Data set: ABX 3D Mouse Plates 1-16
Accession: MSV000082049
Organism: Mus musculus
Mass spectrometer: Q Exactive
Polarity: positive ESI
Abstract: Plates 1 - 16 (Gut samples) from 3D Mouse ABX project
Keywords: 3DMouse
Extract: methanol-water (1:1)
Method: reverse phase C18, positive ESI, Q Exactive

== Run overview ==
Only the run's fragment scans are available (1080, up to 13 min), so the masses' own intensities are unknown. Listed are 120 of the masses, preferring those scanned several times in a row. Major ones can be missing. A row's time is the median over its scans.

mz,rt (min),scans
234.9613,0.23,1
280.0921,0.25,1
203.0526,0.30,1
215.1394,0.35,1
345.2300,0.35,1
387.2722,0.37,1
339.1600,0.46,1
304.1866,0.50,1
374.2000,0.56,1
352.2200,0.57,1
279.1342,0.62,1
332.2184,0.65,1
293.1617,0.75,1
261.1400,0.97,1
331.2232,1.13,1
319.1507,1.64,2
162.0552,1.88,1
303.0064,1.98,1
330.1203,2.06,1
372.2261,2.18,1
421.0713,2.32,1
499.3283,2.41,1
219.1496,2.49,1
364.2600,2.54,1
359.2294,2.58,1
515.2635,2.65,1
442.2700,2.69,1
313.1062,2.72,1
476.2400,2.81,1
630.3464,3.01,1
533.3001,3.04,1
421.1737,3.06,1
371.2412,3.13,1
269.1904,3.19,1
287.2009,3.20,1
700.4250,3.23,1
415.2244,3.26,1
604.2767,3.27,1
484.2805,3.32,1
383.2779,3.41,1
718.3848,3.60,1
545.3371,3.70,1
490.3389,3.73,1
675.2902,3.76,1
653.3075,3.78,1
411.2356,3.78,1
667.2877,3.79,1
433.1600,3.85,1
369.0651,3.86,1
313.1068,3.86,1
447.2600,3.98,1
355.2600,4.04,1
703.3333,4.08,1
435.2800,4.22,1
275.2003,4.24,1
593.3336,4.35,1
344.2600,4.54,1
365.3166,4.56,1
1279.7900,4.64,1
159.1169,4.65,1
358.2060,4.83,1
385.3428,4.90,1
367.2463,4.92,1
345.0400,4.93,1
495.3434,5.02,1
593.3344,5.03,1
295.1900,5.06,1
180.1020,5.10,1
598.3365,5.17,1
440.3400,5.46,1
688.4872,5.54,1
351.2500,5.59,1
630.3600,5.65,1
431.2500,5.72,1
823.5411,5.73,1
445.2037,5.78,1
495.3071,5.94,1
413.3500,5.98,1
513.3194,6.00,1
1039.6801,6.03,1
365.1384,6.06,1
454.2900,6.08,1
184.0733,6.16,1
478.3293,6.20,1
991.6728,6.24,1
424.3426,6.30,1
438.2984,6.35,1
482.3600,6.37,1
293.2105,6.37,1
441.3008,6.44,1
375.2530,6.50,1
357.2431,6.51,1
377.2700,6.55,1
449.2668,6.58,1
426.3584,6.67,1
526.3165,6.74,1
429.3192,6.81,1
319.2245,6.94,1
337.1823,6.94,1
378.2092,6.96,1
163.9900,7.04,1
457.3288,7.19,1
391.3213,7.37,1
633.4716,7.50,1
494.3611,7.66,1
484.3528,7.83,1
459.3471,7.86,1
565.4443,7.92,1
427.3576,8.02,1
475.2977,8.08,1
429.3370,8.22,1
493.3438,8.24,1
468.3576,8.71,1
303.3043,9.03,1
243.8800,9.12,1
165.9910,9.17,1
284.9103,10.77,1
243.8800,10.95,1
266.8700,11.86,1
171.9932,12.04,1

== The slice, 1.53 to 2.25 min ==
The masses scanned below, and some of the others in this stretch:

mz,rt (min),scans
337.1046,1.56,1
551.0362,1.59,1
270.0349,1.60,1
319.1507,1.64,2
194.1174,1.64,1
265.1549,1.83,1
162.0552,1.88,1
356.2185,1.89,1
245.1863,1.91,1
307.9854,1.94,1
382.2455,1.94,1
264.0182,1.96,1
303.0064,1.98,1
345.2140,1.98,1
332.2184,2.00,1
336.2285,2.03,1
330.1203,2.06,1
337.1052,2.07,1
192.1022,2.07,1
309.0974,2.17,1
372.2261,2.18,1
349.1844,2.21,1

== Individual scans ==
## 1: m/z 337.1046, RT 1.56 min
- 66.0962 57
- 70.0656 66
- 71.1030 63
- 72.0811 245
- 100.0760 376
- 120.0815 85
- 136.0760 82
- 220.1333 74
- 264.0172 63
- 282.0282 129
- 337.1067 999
Tentative composition C15H18N3O4S+. The selected precursor is its M+1 isotope peak. Confidence 0.51.

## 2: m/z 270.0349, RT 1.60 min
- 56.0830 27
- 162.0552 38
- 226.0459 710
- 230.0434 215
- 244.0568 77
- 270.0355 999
Tentative formulas, best first: C5H14NNaO8P+, score 0.52. Top candidate: [M+Na]+ of C5H14NO8P. If C5H14NNaO8P+: peaks explained: 230.0434 C5H13NO7P+, 226.0459 C4H14NNaO6P+. Precursor loses CO2 to 226.0459.

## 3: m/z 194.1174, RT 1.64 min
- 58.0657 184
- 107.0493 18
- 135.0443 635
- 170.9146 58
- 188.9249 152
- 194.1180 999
Tentatively (4-carboxyphenyl)methyl-trimethylazanium, C[N+](C)(C)Cc1ccc(C(=O)O)cc1 or a related isomer (C11H16NO2, [M]+). Confidence 0.52.
Peak formulas, by exact mass:
58.0657 C3H8N+
135.0443 C8H7O2+
194.1180 C11H16NO2+ precursor
Possible structures for C11H16NO2 [M]+ (probability):
(4-carboxyphenyl)methyl-trimethylazanium, C[N+](C)(C)Cc1ccc(C(=O)O)cc1 0.43
(3-carboxyphenyl)methyl-trimethylazanium, C[N+](C)(C)Cc1cccc(C(=O)O)c1 0.03
other 0.54

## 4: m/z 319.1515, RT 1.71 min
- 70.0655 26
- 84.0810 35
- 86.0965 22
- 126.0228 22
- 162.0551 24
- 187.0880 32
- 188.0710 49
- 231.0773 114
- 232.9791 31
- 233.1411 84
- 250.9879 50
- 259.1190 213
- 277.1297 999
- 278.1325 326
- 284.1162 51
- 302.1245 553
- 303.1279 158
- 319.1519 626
Tentative composition C14H19N6O3+. Confidence 0.77.
Peak formulas, by exact mass:
188.0710 C11H10NO2+
231.0773 C12H11N2O3+
233.1411 C12H17N4O+
259.1190 C13H15N4O2+
277.1297 C13H17N4O3+
284.1162 C14H14N5O2+
302.1245 C14H16N5O3+
319.1519 C14H19N6O3+ precursor

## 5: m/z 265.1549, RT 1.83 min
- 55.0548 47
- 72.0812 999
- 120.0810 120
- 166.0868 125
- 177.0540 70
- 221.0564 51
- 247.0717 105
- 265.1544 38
[M+H]+ of C14H20N2O3; probably Valylphenylalanine, CC(C)C(N)C(=O)NC(Cc1ccccc1)C(=O)O or a near isomer. Confidence 0.76. Likely class: Carboxylic acids and derivatives.
Peak formulas, by exact mass:
55.0548 C4H7+
72.0812 C4H10N+
120.0810 C8H10N+
166.0868 C9H12NO2+
265.1544 C14H21N2O3+ precursor

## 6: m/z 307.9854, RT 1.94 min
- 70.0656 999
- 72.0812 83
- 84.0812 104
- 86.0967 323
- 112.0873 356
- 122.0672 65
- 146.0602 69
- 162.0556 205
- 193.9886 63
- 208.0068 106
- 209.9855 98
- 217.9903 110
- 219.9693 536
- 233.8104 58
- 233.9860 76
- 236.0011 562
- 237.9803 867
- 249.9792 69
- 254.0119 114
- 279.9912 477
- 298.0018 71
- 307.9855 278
Likely iron adduct ion: FeC11H10NO6+. Confidence 0.86.

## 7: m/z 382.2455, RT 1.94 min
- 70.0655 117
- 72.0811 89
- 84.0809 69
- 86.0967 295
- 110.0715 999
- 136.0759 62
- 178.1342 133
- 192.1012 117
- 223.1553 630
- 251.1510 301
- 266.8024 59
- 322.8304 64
Tentatively CCC(C)C(NC(=O)C(Cc1cnc[nH]1)NC(=O)C(N)CC(C)C)C(=O)O or a related isomer (C18H31N5O4, [M+H]+). Confidence 0.52. Likely class: Polypeptides.
Peak formulas, by exact mass:
70.0655 C4H8N+
72.0811 C4H10N+
84.0809 C5H10N+
86.0967 C5H12N+
110.0715 C5H8N3+
136.0759 C8H10NO+
178.1342 C10H16N3+
192.1012 C9H12N4O+•
223.1553 C11H19N4O+
251.1510 C12H19N4O2+

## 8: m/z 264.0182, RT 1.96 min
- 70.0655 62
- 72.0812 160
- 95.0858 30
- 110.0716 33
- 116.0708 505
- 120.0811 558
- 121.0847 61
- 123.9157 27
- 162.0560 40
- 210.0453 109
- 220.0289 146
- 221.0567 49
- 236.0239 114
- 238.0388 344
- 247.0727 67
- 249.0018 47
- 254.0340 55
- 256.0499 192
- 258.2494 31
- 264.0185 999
Precursor loses CO to 236.0239, CO2 to 220.0289. Small ions: 70.0655 C4H8N+.

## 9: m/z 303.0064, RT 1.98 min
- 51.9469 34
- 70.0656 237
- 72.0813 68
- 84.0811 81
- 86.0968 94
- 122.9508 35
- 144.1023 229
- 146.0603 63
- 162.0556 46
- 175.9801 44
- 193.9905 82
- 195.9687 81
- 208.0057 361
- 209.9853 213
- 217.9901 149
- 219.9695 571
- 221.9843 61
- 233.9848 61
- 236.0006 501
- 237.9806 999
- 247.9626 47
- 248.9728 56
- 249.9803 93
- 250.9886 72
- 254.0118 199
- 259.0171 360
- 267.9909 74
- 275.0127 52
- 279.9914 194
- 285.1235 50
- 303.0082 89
Likely iron adduct ion: FeC12H11N2O4+. Confidence 0.75.

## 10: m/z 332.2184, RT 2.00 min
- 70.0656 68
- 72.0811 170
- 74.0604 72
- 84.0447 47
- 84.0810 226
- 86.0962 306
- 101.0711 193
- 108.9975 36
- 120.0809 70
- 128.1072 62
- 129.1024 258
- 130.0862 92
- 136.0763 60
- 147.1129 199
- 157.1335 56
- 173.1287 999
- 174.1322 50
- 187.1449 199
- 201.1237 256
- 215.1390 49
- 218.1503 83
C15H30N3O5+; most likely C15H29N3O5 as [M+H]+. No structure assigned. Confidence 0.97.
Peak formulas, by exact mass:
70.0656 C4H8N+
72.0811 C4H10N+
74.0604 C3H8NO+
84.0447 C4H6NO+
84.0810 C5H10N+
86.0962 C5H12N+
101.0711 C4H9N2O+
120.0809 C8H10N+
128.1072 C7H14NO+
129.1024 C6H13N2O+
130.0862 C6H12NO2+
136.0763 C8H10NO+
147.1129 C6H15N2O2+
157.1335 C8H17N2O+
173.1287 C8H17N2O2+
187.1449 C9H19N2O2+
201.1237 C9H17N2O3+
215.1390 C10H19N2O3+
218.1503 C9H20N3O3+
Possible structures for C15H29N3O5 [M+H]+ (probability):
Thr-Val-Ile, CCC(C)C(NC(=O)C(NC(=O)C(N)C(C)O)C(C)C)C(=O)O 0.22
Thr-Val-Leu, CC(C)CC(NC(=O)C(NC(=O)C(N)C(C)O)C(C)C)C(=O)O 0.12
other 0.66

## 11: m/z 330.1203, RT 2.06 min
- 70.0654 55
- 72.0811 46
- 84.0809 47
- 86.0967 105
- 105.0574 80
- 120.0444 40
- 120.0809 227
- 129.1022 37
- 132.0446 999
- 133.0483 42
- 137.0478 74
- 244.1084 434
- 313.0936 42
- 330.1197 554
Small ions: 120.0809 C8H10N+, 86.0967 C5H12N+, 70.0654 C4H8N+. Commonly read as 120.0809 (phenylalanine immonium), though other structures fit.

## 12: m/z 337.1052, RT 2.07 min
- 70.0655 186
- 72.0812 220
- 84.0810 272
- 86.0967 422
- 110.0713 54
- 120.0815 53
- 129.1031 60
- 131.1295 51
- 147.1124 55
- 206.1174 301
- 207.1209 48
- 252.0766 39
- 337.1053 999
Small ions: 147.1124 C6H15N2O2+, 131.1295 C5H15N4+, 129.1031 C6H13N2O+, 120.0815 C8H10N+, 110.0713 C5H8N3+, 86.0967 C5H12N+, 84.0810 C5H10N+, 72.0812 C4H10N+, 70.0655 C4H8N+. Commonly read as 86.0967 (leucine or isoleucine immonium), 84.0810 (lysine or pipecolate immonium), 70.0655 (proline immonium), though other structures fit.

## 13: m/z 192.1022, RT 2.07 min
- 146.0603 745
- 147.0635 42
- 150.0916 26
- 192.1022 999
Tentative composition C11H14NO2+. Confidence 0.89.
Peak formulas, by exact mass:
146.0603 C9H8NO+
192.1022 C11H14NO2+ precursor

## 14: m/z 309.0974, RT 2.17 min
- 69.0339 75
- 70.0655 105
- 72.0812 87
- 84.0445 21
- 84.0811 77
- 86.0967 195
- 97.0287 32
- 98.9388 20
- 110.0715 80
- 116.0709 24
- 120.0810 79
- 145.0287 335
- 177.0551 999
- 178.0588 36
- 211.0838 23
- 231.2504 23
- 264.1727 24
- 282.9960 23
Precursor loses C5H8O4 to 177.0551. Small ions: 120.0810 C8H10N+, 110.0715 C5H8N3+, 86.0967 C5H12N+, 84.0811 C5H10N+, 72.0812 C4H10N+, 70.0655 C4H8N+, 69.0339 C4H5O+. Commonly read as 86.0967 (leucine or isoleucine immonium), though other structures fit.

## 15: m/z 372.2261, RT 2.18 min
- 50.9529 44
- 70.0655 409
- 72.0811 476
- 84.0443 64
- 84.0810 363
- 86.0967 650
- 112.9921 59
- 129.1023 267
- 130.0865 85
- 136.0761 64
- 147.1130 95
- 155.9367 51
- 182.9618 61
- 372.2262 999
Small ions: 147.1130 C6H15N2O2+, 136.0761 C8H10NO+, 130.0865 C6H12NO2+, 86.0967 C5H12N+, 84.0810 C5H10N+, 84.0443 C4H6NO+, 72.0811 C4H10N+, 70.0655 C4H8N+. Commonly read as 86.0967 (leucine or isoleucine immonium), 84.0810 (lysine or pipecolate immonium), 70.0655 (proline immonium), though other structures fit.

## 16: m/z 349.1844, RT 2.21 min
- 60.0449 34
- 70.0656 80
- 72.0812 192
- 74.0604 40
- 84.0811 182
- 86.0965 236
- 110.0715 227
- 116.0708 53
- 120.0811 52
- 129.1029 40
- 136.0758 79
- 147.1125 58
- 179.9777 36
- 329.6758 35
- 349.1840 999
Small ions: 147.1125 C6H15N2O2+, 129.1029 C6H13N2O+, 120.0811 C8H10N+, 116.0708 C5H10NO2+, 110.0715 C5H8N3+, 86.0965 C5H12N+, 84.0811 C5H10N+, 74.0604 C3H8NO+, 72.0812 C4H10N+, 70.0656 C4H8N+, 60.0449 C2H6NO+. Commonly read as 120.0811 (phenylalanine immonium), 110.0715 (histidine immonium), 86.0965 (leucine or isoleucine immonium), though other structures fit.

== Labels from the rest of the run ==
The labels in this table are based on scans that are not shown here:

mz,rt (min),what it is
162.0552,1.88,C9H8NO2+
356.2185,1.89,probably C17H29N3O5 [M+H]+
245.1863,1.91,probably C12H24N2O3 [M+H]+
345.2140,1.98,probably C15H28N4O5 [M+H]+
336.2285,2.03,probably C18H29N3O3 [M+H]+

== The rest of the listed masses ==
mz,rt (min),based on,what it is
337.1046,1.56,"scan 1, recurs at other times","perhaps an isotope peak of C15H18N3O4S+ (perhaps background, or a peak's tail)"
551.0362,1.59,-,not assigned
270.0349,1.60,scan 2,not assigned
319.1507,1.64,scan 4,tentatively C14H19N6O3+
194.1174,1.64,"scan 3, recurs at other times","tentatively (4-carboxyphenyl)methyl-trimethylazanium or an isomer, C11H16NO2 [M]+, usually a lab contaminant (perhaps background, or a peak's tail)"
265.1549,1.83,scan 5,"likely Valylphenylalanine or an isomer, C14H20N2O3 [M+H]+"
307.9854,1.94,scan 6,probably an iron adduct ion
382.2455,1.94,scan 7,"tentatively CCC(C)C(NC(=O)C(Cc1cnc[nH]1)NC(=O)C(N)CC(C)C)C(=O)O or an isomer, C18H31N5O4 [M+H]+"
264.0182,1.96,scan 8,not assigned
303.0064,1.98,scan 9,probably an iron adduct ion
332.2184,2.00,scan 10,probably C15H29N3O5 [M+H]+
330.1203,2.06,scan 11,not assigned
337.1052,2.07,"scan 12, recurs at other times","not assigned (perhaps background, or a peak's tail)"
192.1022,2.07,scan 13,tentatively C11H14NO2+
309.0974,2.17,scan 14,not assigned
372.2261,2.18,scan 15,not assigned
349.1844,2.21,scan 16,not assigned